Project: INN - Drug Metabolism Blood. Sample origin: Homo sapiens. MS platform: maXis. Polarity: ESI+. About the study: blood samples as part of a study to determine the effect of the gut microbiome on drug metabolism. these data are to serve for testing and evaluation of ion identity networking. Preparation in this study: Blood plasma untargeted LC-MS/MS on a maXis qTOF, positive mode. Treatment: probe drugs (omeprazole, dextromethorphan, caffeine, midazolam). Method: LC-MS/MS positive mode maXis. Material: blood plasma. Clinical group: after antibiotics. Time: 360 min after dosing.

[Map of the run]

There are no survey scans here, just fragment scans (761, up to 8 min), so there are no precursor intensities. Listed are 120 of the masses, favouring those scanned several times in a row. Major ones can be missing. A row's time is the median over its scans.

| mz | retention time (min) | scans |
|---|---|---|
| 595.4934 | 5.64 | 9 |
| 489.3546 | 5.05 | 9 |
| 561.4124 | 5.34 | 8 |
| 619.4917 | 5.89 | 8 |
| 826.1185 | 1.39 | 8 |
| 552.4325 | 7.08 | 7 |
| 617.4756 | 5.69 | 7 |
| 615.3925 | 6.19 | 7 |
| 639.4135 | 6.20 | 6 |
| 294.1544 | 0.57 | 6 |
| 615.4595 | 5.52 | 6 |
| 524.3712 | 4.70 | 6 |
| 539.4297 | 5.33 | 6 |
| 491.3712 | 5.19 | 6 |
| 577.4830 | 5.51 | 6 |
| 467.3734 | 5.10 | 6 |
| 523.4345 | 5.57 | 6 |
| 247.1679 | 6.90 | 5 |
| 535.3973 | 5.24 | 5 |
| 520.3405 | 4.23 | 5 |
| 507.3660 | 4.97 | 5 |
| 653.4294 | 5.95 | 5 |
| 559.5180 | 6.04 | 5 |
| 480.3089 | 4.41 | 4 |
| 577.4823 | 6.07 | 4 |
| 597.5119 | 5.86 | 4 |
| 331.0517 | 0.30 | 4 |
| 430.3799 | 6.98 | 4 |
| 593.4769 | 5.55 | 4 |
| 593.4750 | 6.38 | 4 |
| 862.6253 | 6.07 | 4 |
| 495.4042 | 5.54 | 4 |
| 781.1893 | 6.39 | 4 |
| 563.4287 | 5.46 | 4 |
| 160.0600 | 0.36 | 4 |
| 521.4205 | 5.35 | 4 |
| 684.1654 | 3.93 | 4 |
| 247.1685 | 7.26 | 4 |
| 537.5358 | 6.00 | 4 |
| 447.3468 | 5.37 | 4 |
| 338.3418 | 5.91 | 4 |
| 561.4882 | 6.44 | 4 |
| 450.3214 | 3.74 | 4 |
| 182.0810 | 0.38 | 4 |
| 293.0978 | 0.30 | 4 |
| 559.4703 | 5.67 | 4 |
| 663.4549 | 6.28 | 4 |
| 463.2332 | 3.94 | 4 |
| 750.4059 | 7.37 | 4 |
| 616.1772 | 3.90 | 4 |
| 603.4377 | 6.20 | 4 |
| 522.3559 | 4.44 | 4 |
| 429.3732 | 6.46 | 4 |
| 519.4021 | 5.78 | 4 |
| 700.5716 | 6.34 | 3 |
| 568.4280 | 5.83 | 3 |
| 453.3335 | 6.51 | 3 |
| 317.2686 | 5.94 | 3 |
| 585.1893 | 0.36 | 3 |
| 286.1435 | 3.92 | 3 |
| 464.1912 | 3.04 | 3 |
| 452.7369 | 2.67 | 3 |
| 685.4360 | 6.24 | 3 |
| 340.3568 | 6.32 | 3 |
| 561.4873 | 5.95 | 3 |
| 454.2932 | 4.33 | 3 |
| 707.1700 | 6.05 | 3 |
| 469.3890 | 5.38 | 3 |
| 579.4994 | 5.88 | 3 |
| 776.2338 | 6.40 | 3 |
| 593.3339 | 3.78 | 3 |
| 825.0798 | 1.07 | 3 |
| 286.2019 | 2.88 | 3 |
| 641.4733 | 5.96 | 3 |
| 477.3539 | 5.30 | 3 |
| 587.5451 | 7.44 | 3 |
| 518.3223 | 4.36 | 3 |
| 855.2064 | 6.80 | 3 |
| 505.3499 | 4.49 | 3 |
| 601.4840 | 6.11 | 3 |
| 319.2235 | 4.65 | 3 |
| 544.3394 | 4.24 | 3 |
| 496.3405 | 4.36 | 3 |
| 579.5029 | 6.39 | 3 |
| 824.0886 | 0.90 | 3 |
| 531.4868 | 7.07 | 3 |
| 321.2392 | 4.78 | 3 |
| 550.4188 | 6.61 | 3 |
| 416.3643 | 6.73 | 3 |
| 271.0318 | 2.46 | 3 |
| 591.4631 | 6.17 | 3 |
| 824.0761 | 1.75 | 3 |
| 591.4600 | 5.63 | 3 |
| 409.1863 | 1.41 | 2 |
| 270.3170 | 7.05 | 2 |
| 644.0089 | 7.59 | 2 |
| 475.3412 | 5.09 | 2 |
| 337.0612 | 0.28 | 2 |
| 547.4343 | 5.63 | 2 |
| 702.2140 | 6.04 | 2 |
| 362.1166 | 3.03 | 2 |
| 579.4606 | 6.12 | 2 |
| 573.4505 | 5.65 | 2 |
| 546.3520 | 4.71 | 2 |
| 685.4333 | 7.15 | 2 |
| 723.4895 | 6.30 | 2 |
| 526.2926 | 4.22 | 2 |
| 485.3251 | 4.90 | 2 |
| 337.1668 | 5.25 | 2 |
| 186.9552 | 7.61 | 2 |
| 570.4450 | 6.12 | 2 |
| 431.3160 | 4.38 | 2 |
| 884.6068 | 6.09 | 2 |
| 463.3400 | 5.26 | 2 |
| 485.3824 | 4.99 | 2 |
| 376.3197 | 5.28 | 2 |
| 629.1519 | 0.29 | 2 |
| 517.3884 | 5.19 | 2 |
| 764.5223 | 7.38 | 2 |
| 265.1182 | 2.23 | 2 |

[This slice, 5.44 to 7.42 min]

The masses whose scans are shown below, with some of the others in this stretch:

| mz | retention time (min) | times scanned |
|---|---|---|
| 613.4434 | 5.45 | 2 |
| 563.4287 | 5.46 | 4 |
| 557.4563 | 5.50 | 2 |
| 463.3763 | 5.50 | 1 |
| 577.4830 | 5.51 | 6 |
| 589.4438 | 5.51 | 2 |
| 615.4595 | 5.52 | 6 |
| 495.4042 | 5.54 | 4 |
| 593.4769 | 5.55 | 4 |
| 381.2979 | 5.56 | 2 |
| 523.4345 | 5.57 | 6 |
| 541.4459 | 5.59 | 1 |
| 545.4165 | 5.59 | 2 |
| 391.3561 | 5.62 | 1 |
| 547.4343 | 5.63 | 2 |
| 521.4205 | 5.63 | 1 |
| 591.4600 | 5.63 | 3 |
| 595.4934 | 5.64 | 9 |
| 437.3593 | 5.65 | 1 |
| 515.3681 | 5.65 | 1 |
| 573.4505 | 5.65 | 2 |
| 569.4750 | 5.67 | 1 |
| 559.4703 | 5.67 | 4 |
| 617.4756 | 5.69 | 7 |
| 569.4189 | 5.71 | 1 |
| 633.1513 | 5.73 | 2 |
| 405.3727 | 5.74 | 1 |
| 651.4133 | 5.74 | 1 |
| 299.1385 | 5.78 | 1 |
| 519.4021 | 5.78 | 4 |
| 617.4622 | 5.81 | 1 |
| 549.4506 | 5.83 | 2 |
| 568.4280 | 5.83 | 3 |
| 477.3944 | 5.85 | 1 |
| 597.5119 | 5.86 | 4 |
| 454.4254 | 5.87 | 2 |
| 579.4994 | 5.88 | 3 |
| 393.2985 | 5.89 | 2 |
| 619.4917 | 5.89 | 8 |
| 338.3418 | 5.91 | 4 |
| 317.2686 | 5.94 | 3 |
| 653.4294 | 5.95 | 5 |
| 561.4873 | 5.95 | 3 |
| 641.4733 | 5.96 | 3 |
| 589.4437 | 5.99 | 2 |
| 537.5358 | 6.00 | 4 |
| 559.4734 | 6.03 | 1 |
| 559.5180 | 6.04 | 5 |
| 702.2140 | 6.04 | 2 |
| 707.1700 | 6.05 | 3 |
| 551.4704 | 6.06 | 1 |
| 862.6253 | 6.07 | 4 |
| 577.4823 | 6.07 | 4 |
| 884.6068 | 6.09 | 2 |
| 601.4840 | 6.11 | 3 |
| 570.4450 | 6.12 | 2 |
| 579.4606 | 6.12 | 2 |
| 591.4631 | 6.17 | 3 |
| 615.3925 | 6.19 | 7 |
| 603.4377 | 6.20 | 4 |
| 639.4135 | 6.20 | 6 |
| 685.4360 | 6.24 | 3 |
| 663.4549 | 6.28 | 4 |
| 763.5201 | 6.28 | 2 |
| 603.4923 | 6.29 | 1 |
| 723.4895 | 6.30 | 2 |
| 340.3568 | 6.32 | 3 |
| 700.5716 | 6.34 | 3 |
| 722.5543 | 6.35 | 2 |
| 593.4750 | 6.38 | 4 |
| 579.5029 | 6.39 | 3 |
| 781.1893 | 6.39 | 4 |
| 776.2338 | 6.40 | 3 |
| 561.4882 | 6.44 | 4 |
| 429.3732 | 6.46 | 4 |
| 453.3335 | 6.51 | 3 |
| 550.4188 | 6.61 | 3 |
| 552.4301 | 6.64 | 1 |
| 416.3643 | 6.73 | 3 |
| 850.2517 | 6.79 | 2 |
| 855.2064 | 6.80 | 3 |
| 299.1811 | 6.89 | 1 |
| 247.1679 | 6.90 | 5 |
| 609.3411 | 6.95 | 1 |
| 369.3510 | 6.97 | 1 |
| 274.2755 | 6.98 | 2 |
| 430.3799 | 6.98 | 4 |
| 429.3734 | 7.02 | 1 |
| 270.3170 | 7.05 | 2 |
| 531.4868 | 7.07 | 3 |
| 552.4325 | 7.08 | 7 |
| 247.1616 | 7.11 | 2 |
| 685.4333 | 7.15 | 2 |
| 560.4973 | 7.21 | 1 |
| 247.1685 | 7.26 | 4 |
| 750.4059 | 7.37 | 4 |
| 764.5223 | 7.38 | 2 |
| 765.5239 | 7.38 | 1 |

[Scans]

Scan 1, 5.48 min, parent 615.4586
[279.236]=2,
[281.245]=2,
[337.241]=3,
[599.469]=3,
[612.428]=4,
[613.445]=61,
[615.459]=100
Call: Tentative composition C36H64NaO6+.

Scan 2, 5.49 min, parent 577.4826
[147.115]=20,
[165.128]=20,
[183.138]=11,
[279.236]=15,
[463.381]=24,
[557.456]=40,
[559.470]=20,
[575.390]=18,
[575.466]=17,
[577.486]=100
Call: Tentative composition C36H65O5+.
Fragment ions: 577.486 precursor; 559.470 C36H63O4+ loss of H2O; 463.381 C29H51O4+ loss of C7H14O; 183.138 C11H19O2+; 165.128 C11H17O+; 147.115 C11H15+

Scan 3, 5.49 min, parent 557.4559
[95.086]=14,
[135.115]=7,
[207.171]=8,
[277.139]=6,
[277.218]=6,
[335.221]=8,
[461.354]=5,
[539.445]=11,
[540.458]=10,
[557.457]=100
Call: Tentative composition C36H61O4+.
Fragment ions: 557.457 precursor; 539.445 C36H59O3+ loss of H2O; 335.221 C20H31O4+; 277.218 C18H29O2+; 135.115 C10H15+; 95.086 C7H11+

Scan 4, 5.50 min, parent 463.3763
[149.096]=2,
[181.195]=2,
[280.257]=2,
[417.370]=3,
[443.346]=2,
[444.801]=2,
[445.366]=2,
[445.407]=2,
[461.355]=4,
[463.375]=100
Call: Tentative composition C29H51O4+. This scan alone may not settle the call.

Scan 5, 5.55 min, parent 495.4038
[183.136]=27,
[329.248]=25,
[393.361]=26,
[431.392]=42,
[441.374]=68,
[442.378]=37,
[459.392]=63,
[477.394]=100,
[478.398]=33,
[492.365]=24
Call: Tentative composition C30H55O5+.

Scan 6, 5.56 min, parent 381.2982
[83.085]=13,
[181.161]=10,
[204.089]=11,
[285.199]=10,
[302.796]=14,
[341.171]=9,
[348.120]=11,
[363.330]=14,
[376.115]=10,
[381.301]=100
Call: Composition C21H42NaO4+; not identified further. Another ion of the same compound would help confirm this.

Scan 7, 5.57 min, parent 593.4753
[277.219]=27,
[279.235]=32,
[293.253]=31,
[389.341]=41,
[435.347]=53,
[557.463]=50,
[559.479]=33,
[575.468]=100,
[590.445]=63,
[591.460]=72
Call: Composition C36H65O6+; not identified further. This scan alone may not settle the call.
Fragment ions: 575.468 C36H63O5+ loss of H2O; 557.463 C36H61O4+ loss of 2 H2O; 435.347 C27H47O4+ loss of C9H18O2; 389.341 C26H45O2+; 279.235 C18H31O2+; 277.219 C18H29O2+

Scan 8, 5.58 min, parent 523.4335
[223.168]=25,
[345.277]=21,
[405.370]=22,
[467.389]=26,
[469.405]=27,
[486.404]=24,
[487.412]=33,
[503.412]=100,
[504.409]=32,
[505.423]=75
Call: Tentative composition C32H59O5+. Another ion of the same compound would help confirm this.

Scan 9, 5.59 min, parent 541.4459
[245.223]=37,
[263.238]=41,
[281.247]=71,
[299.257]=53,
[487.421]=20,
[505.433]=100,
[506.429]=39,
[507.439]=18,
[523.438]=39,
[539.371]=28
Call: C32H61O6+; most likely C32H60O6 as [M+H]+. No structure assigned.
Fragment ions: 523.438 C32H59O5+ loss of H2O; 299.257 C18H35O3+; 281.247 C18H33O2+; 263.238 C18H31O+

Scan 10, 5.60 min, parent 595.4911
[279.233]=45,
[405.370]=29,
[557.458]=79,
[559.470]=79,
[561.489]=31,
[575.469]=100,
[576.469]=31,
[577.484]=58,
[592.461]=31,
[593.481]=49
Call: Tentative composition C36H67O6+. This scan alone may not settle the call.
Fragment ions: 577.484 C36H65O5+ loss of H2O; 559.470 C36H63O4+ loss of 2 H2O; 405.370 C27H49O2+ loss of C9H18O4; 279.233 C18H31O2+

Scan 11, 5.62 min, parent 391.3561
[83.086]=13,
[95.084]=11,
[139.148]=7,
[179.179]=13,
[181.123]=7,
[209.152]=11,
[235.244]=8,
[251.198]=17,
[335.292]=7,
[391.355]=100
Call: Tentative composition C26H47O2+. Possibly formed in the source.
Fragment ions: 391.355 precursor; 335.292 C22H39O2+ loss of C4H8; 251.198 C16H27O2+ loss of C10H20; 235.244 C17H31+ loss of C9H16O2; 209.152 C13H21O2+ loss of C13H26; 181.123 C11H17O2+; 179.179 C13H23+; 139.148 C10H19+; 95.084 C7H11+; 83.086 C6H11+

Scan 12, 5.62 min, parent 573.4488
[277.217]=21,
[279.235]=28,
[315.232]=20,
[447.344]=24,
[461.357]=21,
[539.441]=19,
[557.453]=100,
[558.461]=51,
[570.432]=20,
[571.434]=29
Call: Tentative composition C36H61O5+. This scan alone may not settle the call.

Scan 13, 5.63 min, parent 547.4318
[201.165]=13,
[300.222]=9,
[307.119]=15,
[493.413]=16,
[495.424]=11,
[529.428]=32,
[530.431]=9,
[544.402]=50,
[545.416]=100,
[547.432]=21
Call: Tentative composition C34H59O5+. This scan alone may not settle the call.

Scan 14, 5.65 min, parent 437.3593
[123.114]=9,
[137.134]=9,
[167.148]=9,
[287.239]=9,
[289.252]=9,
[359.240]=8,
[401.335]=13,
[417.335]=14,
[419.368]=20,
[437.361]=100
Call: Tentative composition C27H49O4+. This scan alone may not settle the call.

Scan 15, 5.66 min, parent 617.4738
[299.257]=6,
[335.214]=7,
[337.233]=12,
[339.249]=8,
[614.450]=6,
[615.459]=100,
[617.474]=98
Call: C36H66NaO6+; most likely C36H66O6 as [M+Na]+. No structure assigned.

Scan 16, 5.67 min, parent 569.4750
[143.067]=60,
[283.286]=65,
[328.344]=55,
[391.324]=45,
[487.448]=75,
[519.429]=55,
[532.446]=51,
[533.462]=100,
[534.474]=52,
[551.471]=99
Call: Tentative composition C34H65O6+. This scan alone may not settle the call.

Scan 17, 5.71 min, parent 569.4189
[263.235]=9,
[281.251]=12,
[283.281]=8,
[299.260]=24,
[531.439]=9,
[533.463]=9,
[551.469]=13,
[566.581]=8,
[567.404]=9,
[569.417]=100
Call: Tentative composition C34H58NaO5+. Another ion of the same compound would help confirm this.

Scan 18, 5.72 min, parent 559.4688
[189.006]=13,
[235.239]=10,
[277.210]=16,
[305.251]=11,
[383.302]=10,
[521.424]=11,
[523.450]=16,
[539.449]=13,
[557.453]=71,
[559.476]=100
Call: Tentative composition C36H63O4+. This scan alone may not settle the call.

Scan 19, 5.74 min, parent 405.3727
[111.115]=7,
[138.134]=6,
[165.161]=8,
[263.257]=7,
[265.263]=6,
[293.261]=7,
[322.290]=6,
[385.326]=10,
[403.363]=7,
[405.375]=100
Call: Fragments with one fitting formula: 111.115 C8H15+.

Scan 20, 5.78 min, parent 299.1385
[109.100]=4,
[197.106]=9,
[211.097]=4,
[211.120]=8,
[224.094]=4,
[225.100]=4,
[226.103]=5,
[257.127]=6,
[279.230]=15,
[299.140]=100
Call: Composition C17H19N2O3+; not identified further. This scan alone may not settle the call.

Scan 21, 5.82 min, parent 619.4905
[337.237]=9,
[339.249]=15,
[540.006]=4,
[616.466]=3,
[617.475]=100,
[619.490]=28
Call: Tentative composition C36H68NaO6+. Another ion of the same compound would help confirm this.

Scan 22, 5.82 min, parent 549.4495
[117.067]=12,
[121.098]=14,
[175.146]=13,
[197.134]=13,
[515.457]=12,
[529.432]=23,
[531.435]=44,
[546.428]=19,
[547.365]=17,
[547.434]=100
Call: Precursor loses H2O to 531.435. Tentative formulas, best first: C29H61N2O7+, score 0.58. Top candidate: [M+H]+ of C29H60N2O7. Under C29H61N2O7+: fragment formulas: 531.435 C29H59N2O6+, 197.134 C15H17+, 175.146 C8H19N2O2+, 121.098 C4H13N2O2+, 117.067 C4H9N2O2+.

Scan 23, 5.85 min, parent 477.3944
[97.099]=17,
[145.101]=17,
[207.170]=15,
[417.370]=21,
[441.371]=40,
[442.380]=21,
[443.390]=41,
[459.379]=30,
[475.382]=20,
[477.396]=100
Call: Tentative composition C30H53O4+.

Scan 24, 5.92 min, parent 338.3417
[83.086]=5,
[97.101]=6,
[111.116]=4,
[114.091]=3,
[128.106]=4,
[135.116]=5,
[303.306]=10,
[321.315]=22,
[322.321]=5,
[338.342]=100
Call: FA 22:1 amide, C22H43NO, [M+H]+ (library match).
Fragment ions: 338.342 precursor; 321.315 C22H41O+ loss of NH3; 303.306 C22H39+ loss of H2O + NH3; 135.116 C10H15+; 128.106 C7H14NO+; 114.091 C6H12NO+; 111.116 C8H15+; 97.101 C7H13+; 83.086 C6H11+

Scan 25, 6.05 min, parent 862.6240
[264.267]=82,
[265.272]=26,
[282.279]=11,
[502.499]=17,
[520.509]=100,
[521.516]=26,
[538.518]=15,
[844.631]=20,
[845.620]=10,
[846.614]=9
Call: Tentative: Hex2Cer 18:1;O2/16:0 (C46H87NO13, [M+H]+).
Fragment ions: 538.518 C34H68NO3+; 520.509 C34H66NO2+; 502.499 C34H64NO+; 282.279 C18H36NO+; 264.267 C18H34N+

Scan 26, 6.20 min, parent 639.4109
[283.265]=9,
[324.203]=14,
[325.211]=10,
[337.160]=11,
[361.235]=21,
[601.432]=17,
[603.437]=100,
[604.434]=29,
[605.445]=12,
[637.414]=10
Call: Precursor loses HCl to 603.437.

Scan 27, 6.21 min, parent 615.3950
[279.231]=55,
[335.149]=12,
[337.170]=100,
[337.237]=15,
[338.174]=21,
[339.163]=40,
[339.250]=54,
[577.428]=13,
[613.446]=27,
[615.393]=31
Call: No confident match or formula.

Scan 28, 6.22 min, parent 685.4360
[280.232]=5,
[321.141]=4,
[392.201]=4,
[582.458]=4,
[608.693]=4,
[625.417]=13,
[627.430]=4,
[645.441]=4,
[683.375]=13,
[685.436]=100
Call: Composition C42H63NaO4P+; not identified further. Another ion of the same compound would help confirm this.

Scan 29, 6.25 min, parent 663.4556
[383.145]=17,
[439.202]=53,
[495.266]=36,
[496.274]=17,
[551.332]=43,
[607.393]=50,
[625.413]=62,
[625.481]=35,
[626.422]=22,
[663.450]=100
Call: Tentative composition C42H64O4P+.

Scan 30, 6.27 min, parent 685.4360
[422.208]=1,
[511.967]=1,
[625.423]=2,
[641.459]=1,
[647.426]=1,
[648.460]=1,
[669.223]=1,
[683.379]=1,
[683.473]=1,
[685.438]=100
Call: Composition C42H63NaO4P+; not identified further. Another ion of the same compound would help confirm this.

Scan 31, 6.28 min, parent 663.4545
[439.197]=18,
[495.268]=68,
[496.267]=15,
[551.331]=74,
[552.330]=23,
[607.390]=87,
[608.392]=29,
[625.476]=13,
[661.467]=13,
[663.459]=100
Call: Formula C42H63O4P, ion [M+H]+. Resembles Tris(2,4-di-tert-butylphenyl)phosphate (CC(C)(C)c1ccc(OP(=O)(Oc2ccc(C(C)(C)C)cc2C(C)(C)C)Oc2ccc(C(C)(C)C)cc2C(C)(C)C)c(C(C)(C)C)c1) but not peak for peak; possibly an isomer.
Fragment ions: 663.459 precursor; 607.390 C38H56O4P+ loss of C4H8; 551.331 C34H48O4P+ loss of C8H16; 495.268 C30H40O4P+ loss of C12H24

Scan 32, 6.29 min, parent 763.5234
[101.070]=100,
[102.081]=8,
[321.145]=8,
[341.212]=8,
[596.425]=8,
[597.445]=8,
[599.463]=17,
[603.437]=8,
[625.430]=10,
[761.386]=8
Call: Tentative composition C42H77NaO8P+. Another ion of the same compound would help confirm this. Some main peaks are unassigned, so the spectrum may be mixed.

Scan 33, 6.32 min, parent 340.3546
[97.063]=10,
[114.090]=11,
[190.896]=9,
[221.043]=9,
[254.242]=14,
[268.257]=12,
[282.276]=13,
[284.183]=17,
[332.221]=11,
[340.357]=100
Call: Tentative composition C22H46NO+. This scan alone may not settle the call.

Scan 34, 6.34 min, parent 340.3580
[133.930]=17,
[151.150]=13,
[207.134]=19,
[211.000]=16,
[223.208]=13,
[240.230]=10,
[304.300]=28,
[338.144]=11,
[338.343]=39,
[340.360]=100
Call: Tentative composition C22H46NO+. This scan alone may not settle the call.

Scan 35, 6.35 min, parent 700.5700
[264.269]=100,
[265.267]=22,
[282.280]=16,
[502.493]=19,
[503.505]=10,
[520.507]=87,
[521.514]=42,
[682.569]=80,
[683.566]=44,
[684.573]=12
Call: Lipid: HexCer 18:1;O2/16:0 (C40H77NO8, [M+H]+). Double-bond positions are not determined.
Fragment ions: 682.569 C40H76NO7+ loss of H2O; 521.514 C38H65+; 520.507 C34H66NO2+ loss of C6H12O6; 502.493 C34H64NO+ loss of C6H14O7; 282.280 C18H36NO+; 264.269 C18H34N+

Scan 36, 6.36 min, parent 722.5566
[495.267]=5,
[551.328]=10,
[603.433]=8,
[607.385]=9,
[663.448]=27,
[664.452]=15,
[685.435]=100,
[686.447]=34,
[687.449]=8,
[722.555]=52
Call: Appears at about the same time as scan 35, and the two masses fit one molecule, C40H77NO8, as [M+H]+ there and [M+Na]+ here. So this ion is probably C40H77NNaO8+.

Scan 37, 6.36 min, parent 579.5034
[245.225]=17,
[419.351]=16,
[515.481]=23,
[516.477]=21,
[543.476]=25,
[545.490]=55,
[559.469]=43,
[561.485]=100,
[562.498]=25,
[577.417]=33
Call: C36H67O5+; most likely C36H66O5 as [M+H]+. No structure assigned. This scan alone may not settle the call.
Fragment ions: 561.485 C36H65O4+ loss of H2O; 543.476 C36H63O3+ loss of 2 H2O; 515.481 C35H63O2+ loss of CH2O2 + H2O; 419.351 C27H47O3+ loss of C9H20O2; 245.225 C18H29+

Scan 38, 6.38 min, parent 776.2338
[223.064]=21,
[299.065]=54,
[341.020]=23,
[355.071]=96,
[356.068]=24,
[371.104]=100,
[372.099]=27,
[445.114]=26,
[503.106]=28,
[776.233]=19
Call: Reads as siloxane background ion. This scan alone may not settle the call.

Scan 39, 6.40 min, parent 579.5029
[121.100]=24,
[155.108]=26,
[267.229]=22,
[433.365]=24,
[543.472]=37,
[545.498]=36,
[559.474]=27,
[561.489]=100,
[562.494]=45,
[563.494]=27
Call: Tentative composition C36H67O5+.
Fragment ions: 561.489 C36H65O4+ loss of H2O; 543.472 C36H63O3+ loss of 2 H2O; 433.365 C28H49O3+ loss of C8H18O2; 267.229 C17H31O2+; 155.108 C9H15O2+; 121.100 C9H13+

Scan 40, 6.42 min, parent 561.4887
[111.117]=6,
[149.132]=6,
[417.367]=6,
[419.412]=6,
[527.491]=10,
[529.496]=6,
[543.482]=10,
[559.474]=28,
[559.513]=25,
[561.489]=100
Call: Elutes with scan 37, and the two masses fit one molecule, C36H66O5, as [M+H]+ there and [M+H-H2O]+ here. The ion is then C36H65O4+.

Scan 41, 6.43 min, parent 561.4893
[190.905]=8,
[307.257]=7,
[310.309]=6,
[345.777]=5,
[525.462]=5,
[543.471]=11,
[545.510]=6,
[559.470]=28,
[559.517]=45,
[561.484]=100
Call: Appears at about the same time as scan 37, and the two masses fit one molecule, C36H66O5, as [M+H]+ there and [M+H-H2O]+ here. The ion is then C36H65O4+.

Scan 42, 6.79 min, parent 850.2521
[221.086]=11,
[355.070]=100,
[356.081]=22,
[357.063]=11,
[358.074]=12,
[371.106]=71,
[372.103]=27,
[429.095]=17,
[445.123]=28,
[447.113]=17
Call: Reads as siloxane background ion. This scan alone may not settle the call.

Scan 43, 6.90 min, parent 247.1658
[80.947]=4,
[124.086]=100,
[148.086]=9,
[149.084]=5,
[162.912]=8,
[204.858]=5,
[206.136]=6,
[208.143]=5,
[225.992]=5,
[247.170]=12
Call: Tentative composition C12H19N6+. This scan alone may not settle the call.
Fragment ions: 148.086 C8H10N3+ loss of C4H9N3; 124.086 C6H10N3+ loss of C6H9N3

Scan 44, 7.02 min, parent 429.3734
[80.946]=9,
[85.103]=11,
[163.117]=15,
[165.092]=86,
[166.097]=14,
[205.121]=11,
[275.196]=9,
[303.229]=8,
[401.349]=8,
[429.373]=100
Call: Composition C29H49O2+; not identified further.
Fragment ions: 429.373 precursor; 303.229 C20H31O2+ loss of C9H18; 205.121 C13H17O2+; 165.092 C10H13O2+; 85.103 C6H13+

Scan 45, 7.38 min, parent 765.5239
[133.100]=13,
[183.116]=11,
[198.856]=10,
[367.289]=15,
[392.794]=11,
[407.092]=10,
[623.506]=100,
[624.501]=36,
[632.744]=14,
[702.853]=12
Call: A weak lead: PE 38:6, C43H74NO8P, [M+H]+. The selected precursor is its M+1 isotope peak.

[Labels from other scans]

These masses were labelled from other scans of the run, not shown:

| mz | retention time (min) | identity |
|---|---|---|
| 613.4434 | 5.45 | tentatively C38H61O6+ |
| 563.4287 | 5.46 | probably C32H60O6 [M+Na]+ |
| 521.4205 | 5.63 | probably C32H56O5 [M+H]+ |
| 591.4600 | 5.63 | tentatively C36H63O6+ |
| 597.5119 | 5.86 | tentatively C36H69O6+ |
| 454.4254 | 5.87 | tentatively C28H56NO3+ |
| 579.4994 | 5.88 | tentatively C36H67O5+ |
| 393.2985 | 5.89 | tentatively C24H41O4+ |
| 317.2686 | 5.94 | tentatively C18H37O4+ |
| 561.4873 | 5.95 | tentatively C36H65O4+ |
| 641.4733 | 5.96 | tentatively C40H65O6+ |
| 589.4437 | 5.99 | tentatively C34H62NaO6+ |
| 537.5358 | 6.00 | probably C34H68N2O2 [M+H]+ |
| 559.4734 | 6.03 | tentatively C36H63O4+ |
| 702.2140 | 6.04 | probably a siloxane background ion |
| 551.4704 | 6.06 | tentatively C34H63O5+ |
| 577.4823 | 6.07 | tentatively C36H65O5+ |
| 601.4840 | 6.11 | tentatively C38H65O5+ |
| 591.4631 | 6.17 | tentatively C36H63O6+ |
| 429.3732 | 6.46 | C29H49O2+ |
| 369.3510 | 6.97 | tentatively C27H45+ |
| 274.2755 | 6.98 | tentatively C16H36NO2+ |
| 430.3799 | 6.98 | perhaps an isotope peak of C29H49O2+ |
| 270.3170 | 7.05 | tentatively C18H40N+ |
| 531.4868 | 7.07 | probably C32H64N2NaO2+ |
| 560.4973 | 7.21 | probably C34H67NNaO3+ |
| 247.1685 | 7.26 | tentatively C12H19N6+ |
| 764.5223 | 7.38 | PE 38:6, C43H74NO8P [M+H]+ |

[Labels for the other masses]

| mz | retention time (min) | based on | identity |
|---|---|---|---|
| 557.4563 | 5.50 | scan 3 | tentatively C36H61O4+ |
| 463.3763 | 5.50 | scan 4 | tentatively C29H51O4+ |
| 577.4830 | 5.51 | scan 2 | tentatively C36H65O5+ |
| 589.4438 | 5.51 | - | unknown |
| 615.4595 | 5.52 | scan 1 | tentatively C36H64NaO6+ |
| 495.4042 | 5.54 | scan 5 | tentatively C30H55O5+ |
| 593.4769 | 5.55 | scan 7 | probably C36H65O6+ |
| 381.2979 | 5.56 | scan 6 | probably C21H42NaO4+ |
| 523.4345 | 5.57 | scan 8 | tentatively C32H59O5+ |
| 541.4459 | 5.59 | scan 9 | probably C32H60O6 [M+H]+ |
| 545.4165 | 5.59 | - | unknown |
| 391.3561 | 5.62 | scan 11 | tentatively C26H47O2+ |
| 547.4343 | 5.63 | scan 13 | tentatively C34H59O5+ |
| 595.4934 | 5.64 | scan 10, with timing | probably [M+H]+ of the molecule that gives 617.4756 (C36H66O6) |
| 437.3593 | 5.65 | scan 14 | tentatively C27H49O4+ |
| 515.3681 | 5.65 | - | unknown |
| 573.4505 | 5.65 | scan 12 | tentatively C36H61O5+ |
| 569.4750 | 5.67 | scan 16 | tentatively C34H65O6+ |
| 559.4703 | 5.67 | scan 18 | tentatively C36H63O4+ |
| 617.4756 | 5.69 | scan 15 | probably C36H66O6 [M+Na]+ |
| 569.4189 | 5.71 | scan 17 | tentatively C34H58NaO5+ |
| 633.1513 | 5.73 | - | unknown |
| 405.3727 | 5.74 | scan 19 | unknown |
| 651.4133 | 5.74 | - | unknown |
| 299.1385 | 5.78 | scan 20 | probably C17H19N2O3+ |
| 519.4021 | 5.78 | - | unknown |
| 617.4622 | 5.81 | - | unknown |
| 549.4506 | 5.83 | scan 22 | unknown |
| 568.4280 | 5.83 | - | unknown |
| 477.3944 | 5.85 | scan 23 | tentatively C30H53O4+ |
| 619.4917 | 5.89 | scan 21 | tentatively C36H68NaO6+ |
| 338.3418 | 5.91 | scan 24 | putatively FA 22:1 amide, C22H43NO [M+H]+, usually a lab contaminant |
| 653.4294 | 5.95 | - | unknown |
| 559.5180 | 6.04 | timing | probably [M+Na]+ of the molecule that gives 537.5358 (C34H68N2O2) |
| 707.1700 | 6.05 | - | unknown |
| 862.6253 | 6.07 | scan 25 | tentatively Hex2Cer 18:1;O2/16:0 or an isomer, C46H87NO13 [M+H]+ |
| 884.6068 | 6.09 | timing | probably [M+Na]+ of the molecule that gives 862.6253 (tentatively Hex2Cer 18:1;O2/16:0 or an isomer) |
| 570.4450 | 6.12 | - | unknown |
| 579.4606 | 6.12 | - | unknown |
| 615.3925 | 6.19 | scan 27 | unknown |
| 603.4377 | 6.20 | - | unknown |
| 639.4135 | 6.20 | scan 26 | unknown |
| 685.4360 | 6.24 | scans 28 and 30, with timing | probably [M+Na]+ of the molecule that gives 663.4549 (tentatively Tris(2,4-di-tert-butylphenyl)phosphate or an isomer), usually a lab contaminant |
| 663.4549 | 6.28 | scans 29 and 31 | tentatively Tris(2,4-di-tert-butylphenyl)phosphate or an isomer, C42H63O4P [M+H]+, usually a lab contaminant |
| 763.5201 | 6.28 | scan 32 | tentatively C42H77NaO8P+ (the spectrum may be mixed) |
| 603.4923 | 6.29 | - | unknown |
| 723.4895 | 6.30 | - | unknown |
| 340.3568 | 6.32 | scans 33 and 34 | tentatively C22H46NO+ |
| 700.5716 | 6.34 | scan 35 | HexCer 18:1;O2/16:0, C40H77NO8 [M+H]+ |
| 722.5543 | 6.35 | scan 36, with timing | probably [M+Na]+ of the molecule that gives 700.5716 (HexCer 18:1;O2/16:0) |
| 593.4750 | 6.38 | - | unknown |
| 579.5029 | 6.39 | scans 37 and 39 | probably C36H66O5 [M+H]+ |
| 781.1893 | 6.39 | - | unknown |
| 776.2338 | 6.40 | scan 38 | probably a siloxane background ion |
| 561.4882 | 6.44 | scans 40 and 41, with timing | probably [M+H-H2O]+ of the molecule that gives 579.5029 (C36H66O5) |
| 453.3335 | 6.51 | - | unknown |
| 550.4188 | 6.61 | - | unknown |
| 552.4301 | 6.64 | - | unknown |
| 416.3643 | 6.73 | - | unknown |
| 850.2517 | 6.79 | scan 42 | probably a siloxane background ion |
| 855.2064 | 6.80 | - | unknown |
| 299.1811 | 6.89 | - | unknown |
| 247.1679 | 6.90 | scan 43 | tentatively C12H19N6+ |
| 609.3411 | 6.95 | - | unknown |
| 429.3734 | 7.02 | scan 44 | C29H49O2+ |
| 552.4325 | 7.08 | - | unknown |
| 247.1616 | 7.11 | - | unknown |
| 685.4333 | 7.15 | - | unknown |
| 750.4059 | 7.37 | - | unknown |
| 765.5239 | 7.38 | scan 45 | perhaps an isotope peak of C43H75NO8P+ |

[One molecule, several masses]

- At 5.69 min, 2 masses probably come from one molecule, C36H66O6: 617.4756 [M+Na]+ and 595.4934 [M+H]+.
- At 6.00 min, 2 masses probably come from one molecule, C34H68N2O2: 537.5358 [M+H]+ and 559.5180 [M+Na]+.
- At 6.07 min, 2 masses probably come from one molecule, tentatively Hex2Cer 18:1;O2/16:0 or an isomer (C46H87NO13): 862.6253 [M+H]+ and 884.6068 [M+Na]+.
- At 6.28 min, 2 masses probably come from one molecule, tentatively Tris(2,4-di-tert-butylphenyl)phosphate or an isomer (C42H63O4P), usually a lab contaminant: 663.4549 [M+H]+ and 685.4360 [M+Na]+.
- At 6.34 min, 2 masses probably come from one molecule, HexCer 18:1;O2/16:0 (C40H77NO8): 700.5716 [M+H]+ and 722.5543 [M+Na]+.
- At 6.39 min, 2 masses probably come from one molecule, C36H66O5: 579.5029 [M+H]+ and 561.4882 [M+H-H2O]+.